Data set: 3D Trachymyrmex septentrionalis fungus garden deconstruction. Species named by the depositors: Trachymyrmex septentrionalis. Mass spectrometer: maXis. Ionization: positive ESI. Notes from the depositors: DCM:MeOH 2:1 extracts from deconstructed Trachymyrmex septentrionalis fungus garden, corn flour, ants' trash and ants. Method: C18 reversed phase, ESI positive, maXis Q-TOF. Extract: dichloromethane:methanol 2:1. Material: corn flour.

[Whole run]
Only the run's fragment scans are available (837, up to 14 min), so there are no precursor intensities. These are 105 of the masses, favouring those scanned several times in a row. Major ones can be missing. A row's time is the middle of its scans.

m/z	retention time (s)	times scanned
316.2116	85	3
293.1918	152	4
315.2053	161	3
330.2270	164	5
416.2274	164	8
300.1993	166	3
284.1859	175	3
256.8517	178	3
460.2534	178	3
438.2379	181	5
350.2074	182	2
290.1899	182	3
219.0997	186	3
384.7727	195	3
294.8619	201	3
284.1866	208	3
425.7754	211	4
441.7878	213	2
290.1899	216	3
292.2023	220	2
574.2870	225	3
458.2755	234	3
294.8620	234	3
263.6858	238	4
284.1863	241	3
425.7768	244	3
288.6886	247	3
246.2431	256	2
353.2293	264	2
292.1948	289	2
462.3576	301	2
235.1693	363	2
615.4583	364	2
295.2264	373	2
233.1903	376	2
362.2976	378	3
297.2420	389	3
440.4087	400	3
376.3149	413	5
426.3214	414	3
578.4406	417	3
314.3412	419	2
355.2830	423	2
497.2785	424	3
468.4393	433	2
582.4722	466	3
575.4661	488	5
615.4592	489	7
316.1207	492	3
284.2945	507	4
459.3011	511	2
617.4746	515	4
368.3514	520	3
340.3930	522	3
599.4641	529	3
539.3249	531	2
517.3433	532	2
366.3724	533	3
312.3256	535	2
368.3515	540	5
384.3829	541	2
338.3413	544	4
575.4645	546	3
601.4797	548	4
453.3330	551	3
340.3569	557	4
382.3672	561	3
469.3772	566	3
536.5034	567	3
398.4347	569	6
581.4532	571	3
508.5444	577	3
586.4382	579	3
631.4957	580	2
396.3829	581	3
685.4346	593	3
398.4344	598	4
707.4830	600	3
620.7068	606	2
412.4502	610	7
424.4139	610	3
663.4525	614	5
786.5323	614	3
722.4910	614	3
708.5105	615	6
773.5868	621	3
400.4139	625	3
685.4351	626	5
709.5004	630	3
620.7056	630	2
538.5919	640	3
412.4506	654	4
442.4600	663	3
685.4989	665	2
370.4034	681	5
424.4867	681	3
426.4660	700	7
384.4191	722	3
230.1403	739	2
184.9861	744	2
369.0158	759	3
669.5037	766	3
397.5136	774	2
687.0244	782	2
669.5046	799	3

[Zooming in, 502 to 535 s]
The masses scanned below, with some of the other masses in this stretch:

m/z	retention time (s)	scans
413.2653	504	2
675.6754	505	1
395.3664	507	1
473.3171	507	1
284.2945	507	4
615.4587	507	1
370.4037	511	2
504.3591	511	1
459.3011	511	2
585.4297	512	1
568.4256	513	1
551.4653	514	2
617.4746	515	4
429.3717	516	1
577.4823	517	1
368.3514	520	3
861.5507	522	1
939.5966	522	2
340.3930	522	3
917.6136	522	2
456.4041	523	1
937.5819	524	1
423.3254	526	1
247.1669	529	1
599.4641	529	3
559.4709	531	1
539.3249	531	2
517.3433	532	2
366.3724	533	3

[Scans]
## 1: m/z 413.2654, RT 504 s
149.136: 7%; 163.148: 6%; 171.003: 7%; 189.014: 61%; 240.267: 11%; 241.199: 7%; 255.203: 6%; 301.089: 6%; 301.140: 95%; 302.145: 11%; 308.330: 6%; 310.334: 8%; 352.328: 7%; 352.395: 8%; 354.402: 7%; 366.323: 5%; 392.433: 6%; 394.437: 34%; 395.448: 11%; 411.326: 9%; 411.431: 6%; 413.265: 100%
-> Tentatively Diisooctyl phthalate, CC(C)CCCCCOC(=O)c1ccccc1C(=O)OCCCCCC(C)C or a related isomer (C24H38O4, [M+Na]+).

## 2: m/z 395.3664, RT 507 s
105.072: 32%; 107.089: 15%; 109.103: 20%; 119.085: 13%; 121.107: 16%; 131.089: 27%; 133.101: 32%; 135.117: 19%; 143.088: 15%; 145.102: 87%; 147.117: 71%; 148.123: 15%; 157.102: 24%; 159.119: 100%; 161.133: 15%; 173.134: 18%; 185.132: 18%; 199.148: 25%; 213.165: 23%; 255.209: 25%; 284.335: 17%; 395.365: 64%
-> By mass alone: 173.134 C13H17+, 161.133 C12H17+, 157.102 C12H13+, 147.117 C11H15+, 145.102 C11H13+, 135.117 C10H15+, 133.101 C10H13+, 119.085 C9H11+. No formula scored well. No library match.

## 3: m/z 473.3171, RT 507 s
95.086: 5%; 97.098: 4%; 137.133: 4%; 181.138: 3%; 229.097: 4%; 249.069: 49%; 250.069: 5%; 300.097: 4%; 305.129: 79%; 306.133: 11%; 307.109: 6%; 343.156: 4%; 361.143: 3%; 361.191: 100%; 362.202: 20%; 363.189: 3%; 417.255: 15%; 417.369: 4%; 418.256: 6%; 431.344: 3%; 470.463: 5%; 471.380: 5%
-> C29H46O3P+; most likely C29H45O3P as [M+H]+. No structure assigned. Likely class: Benzene and substituted derivatives.
Peak assignments: 417.255 C25H38O3P+ (C4H8 lost); 362.202 C21H31O3P+•; 305.129 C17H22O3P+; 249.069 C13H14O3P+; 95.086 C7H11+
Ranked candidates for C29H45O3P [M+H]+: CC(C)(C)c1ccc(OP(C)(=O)Oc2ccc(C(C)(C)C)cc2C(C)(C)C)c(C(C)(C)C)c1 0.25; bis(2,4-ditert-butylphenyl) methyl phosphite, COP(Oc1ccc(C(C)(C)C)cc1C(C)(C)C)Oc1ccc(C(C)(C)C)cc1C(C)(C)C 0.14; Cc1cc(C(C)(C)C)c(OP(O)Oc2ccc(C(C)(C)C)cc2C(C)(C)C)c(C(C)(C)C)c1 0.11; none of these 0.50

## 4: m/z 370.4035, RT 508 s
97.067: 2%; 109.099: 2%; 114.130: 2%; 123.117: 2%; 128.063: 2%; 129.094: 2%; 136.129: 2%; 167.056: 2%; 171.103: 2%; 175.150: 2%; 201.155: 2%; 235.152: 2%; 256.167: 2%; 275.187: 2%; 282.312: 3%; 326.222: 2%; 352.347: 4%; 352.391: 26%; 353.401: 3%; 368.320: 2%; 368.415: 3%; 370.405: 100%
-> Tentative composition C24H52NO+. This scan alone may not settle the call.

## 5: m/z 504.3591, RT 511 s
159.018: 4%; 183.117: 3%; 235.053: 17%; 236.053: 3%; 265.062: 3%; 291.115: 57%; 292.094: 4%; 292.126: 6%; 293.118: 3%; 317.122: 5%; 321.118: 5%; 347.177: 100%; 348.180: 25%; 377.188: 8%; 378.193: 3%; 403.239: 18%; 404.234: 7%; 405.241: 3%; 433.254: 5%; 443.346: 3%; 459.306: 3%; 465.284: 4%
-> [M+NH4]+ of C30H47O3P; best candidate, uncertain: bis(2,4-ditert-butylphenyl) ethyl phosphite, CCOP(Oc1ccc(C(C)(C)C)cc1C(C)(C)C)Oc1ccc(C(C)(C)C)cc1C(C)(C)C. This scan alone may not settle the call.
Peak assignments: 404.234 C23H35NO3P+; 403.239 C24H36O3P+; 347.177 C20H28O3P+; 291.115 C16H20O3P+; 235.053 C12H12O3P+
Ranked candidates for C30H47O3P [M+NH4]+: bis(2,4-ditert-butylphenyl) ethyl phosphite, CCOP(Oc1ccc(C(C)(C)C)cc1C(C)(C)C)Oc1ccc(C(C)(C)C)cc1C(C)(C)C 0.58; none of these 0.42

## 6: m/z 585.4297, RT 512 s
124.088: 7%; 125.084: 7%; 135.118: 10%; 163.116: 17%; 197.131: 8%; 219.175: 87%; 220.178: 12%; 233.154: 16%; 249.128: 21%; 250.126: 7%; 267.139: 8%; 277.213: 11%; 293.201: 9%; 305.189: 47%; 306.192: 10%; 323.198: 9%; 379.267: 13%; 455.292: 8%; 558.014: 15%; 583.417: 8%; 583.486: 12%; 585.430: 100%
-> Tentative composition C40H57O3+.

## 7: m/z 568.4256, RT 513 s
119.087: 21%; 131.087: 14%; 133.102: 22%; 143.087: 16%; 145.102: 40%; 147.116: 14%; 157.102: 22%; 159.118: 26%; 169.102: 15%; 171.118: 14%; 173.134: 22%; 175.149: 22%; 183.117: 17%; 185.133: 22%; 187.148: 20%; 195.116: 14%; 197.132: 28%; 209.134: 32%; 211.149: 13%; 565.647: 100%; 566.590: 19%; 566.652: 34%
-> By mass alone: 173.134 C13H17+, 171.118 C13H15+, 169.102 C13H13+, 159.118 C12H15+, 157.102 C12H13+, 145.102 C11H13+, 143.087 C11H11+, 133.102 C10H13+, 131.087 C10H11+, 119.087 C9H11+. No formula scored well. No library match.

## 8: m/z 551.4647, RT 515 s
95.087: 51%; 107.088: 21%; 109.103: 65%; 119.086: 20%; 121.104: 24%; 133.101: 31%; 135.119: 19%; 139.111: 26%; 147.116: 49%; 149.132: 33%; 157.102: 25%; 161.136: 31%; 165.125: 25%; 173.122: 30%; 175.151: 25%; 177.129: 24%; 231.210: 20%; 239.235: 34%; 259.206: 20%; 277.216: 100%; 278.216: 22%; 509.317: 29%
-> By mass alone: 157.102 C12H13+, 133.101 C10H13+, 119.086 C9H11+, 95.087 C7H11+. No formula scored well. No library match.

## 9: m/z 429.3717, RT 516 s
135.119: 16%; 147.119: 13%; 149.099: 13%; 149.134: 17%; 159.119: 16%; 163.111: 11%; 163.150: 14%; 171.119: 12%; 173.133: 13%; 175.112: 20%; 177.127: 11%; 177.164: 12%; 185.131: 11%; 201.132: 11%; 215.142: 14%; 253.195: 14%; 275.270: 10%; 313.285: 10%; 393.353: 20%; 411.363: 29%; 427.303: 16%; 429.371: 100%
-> Composition C29H49O2+; not identified further. This scan alone may not settle the call.

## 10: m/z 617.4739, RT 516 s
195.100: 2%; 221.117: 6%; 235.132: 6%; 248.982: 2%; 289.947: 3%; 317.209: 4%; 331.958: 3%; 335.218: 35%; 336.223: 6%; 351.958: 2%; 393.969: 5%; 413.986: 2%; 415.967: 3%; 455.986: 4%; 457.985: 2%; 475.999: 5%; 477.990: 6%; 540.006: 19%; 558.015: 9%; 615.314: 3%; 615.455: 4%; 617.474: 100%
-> Tentative composition C36H66NaO6+.

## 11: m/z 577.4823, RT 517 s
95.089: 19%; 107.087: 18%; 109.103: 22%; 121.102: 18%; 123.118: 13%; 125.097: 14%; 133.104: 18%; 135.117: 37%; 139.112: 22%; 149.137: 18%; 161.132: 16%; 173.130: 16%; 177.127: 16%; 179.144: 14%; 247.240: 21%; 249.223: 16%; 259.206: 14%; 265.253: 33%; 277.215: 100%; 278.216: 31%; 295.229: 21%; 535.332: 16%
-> Composition C36H65O5+; not identified further. This scan alone may not settle the call.

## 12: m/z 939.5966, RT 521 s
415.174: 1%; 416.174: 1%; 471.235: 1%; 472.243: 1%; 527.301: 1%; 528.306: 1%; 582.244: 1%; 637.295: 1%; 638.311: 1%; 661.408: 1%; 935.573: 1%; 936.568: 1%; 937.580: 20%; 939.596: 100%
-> Tentative composition C56H84NaO10+. Another ion of the same compound would help confirm this.

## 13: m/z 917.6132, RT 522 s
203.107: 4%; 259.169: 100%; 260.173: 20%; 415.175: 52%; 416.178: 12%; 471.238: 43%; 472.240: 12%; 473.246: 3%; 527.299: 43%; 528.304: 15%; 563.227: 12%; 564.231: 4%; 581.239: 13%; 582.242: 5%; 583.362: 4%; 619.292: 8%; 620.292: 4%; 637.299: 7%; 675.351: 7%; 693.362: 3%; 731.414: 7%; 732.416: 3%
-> [M+H]+ of C56H84O10, probably CC(C)(C)c1cc(CCC(=O)OCC(CO)(COC(=O)CCc2cc(C(C)(C)C)c(O)c(C(C)(C)C)c2)COC(=O)CCc2cc(C(C)(C)C)c(O)c(C(C)(C)C)c2)cc(C(C)(C)C)c1O.
Peak assignments: 731.414 C44H59O9+; 675.351 C40H51O9+; 637.299 C36H45O10+; 619.292 C36H43O9+; 583.362 C35H51O7+; 581.239 C32H37O10+; 563.227 C32H35O9+; 527.299 C31H43O7+; 471.238 C27H35O7+; 415.175 C23H27O7+; 259.169 C17H23O2+; 203.107 C13H15O2+
Ranked candidates for C56H84O10 [M+H]+: CC(C)(C)c1cc(CCC(=O)OCC(CO)(COC(=O)CCc2cc(C(C)(C)C)c(O)c(C(C)(C)C)c2)COC(=O)CCc2cc(C(C)(C)C)c(O)c(C(C)(C)C)c2)cc(C(C)(C)C)c1O 0.73; none of these 0.27

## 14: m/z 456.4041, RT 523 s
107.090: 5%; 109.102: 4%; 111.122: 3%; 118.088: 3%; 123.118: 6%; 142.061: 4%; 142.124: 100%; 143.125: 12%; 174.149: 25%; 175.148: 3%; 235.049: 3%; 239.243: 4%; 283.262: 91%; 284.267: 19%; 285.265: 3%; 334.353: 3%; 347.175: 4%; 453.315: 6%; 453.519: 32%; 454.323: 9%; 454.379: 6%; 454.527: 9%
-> Composition C27H54NO4+; not identified further. This scan alone may not settle the call.

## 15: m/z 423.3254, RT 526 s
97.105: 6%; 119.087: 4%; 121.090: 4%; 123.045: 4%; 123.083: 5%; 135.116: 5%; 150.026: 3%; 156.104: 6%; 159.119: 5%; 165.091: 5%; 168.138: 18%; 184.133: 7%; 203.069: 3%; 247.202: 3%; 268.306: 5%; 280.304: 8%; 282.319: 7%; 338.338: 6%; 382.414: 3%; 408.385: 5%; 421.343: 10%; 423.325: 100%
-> By mass alone: 123.045 C7H7O2+, 119.087 C9H11+. No formula scored well. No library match.

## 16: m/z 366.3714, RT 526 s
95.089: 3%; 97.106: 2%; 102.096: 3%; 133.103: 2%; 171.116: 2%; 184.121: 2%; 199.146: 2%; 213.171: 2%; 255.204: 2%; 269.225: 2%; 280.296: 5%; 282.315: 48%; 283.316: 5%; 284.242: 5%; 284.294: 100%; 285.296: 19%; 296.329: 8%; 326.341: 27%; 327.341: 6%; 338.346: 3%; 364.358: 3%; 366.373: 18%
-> Composition C24H48NO+; not identified further. This scan alone may not settle the call.

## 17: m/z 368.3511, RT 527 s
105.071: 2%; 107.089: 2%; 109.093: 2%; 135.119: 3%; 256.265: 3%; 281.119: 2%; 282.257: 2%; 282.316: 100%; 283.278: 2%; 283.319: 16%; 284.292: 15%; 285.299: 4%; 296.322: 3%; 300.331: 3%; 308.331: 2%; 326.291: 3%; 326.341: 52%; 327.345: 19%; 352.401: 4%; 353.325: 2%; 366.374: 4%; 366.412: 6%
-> Composition C23H46NO2+; not identified further. This scan alone may not settle the call.

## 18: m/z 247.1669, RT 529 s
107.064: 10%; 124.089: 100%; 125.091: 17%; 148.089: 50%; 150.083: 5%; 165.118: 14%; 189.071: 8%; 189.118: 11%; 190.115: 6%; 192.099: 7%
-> Tentative composition C12H19N6+. This scan alone may not settle the call. Much of the strong signal is not assigned to this ion.

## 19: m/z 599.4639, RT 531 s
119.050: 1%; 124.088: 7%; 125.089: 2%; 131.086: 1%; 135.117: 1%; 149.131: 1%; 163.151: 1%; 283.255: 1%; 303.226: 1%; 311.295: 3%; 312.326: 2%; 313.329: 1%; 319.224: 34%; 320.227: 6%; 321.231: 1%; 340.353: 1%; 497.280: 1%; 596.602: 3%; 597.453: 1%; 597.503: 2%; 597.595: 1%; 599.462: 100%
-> Tentative composition C36H64NaO5+. Another ion of the same compound would help confirm this.
Peak assignments: 599.462 precursor; 319.224 C18H32NaO3+; 311.295 C20H39O2+

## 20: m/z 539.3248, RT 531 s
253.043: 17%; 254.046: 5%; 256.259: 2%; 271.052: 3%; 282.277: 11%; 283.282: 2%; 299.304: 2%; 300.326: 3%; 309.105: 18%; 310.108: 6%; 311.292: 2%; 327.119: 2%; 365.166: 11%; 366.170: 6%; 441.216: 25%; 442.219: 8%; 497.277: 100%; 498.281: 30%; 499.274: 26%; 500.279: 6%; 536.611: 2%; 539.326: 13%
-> Composition C31H49NaO4P+; not identified further. Another ion of the same compound would help confirm this.

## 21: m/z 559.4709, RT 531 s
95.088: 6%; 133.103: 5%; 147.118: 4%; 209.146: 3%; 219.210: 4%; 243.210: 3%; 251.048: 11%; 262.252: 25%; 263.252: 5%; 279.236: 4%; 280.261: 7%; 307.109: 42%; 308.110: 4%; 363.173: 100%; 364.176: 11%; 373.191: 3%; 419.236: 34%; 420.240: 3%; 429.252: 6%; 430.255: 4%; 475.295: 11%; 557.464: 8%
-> Tentative composition C36H63O4+. This scan alone may not settle the call. Much of the strong signal is not assigned to this ion.

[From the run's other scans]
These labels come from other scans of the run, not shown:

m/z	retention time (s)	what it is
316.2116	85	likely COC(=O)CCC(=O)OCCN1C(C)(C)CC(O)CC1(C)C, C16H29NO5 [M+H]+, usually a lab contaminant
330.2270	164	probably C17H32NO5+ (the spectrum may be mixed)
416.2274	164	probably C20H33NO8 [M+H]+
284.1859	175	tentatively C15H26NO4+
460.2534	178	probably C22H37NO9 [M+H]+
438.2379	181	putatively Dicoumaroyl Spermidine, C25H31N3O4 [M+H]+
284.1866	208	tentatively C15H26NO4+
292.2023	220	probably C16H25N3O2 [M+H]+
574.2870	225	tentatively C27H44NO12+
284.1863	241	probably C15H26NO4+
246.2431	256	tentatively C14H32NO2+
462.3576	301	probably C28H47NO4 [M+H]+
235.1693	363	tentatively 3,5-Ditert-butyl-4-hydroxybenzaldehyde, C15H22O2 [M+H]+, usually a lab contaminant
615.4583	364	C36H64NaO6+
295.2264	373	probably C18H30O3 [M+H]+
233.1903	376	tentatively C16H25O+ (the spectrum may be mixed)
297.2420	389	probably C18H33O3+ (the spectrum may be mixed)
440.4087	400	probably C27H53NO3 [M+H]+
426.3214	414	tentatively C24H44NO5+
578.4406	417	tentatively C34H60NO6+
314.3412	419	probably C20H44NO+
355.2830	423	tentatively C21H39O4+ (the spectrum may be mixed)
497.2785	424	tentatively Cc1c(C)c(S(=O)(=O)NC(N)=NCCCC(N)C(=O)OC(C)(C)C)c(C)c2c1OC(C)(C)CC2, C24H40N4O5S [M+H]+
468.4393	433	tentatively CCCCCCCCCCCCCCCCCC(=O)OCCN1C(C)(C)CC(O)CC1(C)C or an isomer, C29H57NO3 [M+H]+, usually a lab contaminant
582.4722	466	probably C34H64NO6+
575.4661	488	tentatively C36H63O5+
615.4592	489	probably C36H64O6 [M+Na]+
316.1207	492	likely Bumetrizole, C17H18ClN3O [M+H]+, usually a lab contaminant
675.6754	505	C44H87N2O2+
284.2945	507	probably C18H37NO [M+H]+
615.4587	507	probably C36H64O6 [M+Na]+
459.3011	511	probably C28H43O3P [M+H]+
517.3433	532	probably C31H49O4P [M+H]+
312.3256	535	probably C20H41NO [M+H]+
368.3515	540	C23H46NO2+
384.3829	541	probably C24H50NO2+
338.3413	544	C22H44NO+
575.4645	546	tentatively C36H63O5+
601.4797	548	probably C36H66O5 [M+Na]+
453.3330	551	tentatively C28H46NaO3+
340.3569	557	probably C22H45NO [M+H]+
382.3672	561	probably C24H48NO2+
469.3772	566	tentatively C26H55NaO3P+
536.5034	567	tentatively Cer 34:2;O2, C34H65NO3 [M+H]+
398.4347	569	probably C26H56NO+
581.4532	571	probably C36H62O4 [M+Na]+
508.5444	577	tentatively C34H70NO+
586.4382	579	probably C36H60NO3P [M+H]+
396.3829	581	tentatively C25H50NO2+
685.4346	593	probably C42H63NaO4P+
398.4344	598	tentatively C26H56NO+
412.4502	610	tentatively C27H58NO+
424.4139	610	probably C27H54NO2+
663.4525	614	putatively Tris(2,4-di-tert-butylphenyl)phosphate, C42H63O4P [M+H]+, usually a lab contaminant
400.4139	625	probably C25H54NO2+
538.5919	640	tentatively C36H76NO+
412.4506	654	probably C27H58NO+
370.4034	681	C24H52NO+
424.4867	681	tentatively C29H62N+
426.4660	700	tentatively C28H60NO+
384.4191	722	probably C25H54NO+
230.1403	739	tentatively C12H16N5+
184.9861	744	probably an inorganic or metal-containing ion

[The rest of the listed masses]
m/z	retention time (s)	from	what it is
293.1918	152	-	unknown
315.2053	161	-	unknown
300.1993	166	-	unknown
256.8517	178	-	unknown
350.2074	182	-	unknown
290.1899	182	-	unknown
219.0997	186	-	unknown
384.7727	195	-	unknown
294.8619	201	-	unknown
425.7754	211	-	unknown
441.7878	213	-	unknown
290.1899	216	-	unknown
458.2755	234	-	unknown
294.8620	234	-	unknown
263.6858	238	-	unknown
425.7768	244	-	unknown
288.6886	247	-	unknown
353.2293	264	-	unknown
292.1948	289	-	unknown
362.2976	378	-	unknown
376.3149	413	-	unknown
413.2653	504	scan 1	tentatively Diisooctyl phthalate or an isomer, C24H38O4 [M+Na]+, usually a lab contaminant
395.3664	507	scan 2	unknown
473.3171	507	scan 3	probably C29H45O3P [M+H]+
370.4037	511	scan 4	tentatively C24H52NO+
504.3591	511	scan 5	tentatively bis(2,4-ditert-butylphenyl) ethyl phosphite, C30H47O3P [M+NH4]+, usually a lab contaminant
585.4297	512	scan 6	tentatively C40H57O3+
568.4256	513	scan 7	unknown
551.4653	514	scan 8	unknown
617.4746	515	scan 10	tentatively C36H66NaO6+
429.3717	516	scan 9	probably C29H49O2+
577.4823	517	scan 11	probably C36H65O5+
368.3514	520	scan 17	probably C23H46NO2+
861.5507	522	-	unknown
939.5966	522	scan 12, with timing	probably [M+Na]+ of the molecule that gives 917.6136 (C56H84O10), usually a lab contaminant
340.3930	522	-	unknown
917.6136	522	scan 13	likely CC(C)(C)c1cc(CCC(=O)OCC(CO)(COC(=O)CCc2cc(C(C)(C)C)c(O)c(C(C)(C)C)c2)COC(=O)CCc2cc(C(C)(C)C)c(O)c(C(C)(C)C)c2)cc(C(C)(C)C)c1O, C56H84O10 [M+H]+, usually a lab contaminant
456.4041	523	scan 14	probably C27H54NO4+
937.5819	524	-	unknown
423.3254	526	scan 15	unknown
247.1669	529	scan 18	tentatively C12H19N6+ (the spectrum may be mixed)
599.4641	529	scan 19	tentatively C36H64NaO5+
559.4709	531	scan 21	tentatively C36H63O4+ (the spectrum may be mixed)
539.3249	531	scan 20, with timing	probably [M+Na]+ of the molecule that gives 517.3433 (C31H49O4P)
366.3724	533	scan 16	probably C24H48NO+
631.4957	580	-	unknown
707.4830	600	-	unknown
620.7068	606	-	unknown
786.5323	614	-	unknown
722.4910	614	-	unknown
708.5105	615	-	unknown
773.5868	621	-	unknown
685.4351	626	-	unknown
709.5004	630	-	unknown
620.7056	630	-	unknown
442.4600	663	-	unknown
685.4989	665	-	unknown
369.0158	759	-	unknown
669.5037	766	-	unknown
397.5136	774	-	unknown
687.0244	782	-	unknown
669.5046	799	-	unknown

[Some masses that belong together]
- At 522 s, 2 masses probably come from one molecule, likely CC(C)(C)c1cc(CCC(=O)OCC(CO)(COC(=O)CCc2cc(C(C)(C)C)c(O)c(C(C)(C)C)c2)COC(=O)CCc2cc(C(C)(C)C)c(O)c(C(C)(C)C)c2)cc(C(C)(C)C)c1O (C56H84O10), usually a lab contaminant: 917.6136 [M+H]+ and 939.5966 [M+Na]+.
- At 532 s, 2 masses probably come from one molecule, C31H49O4P: 517.3433 [M+H]+ and 539.3249 [M+Na]+.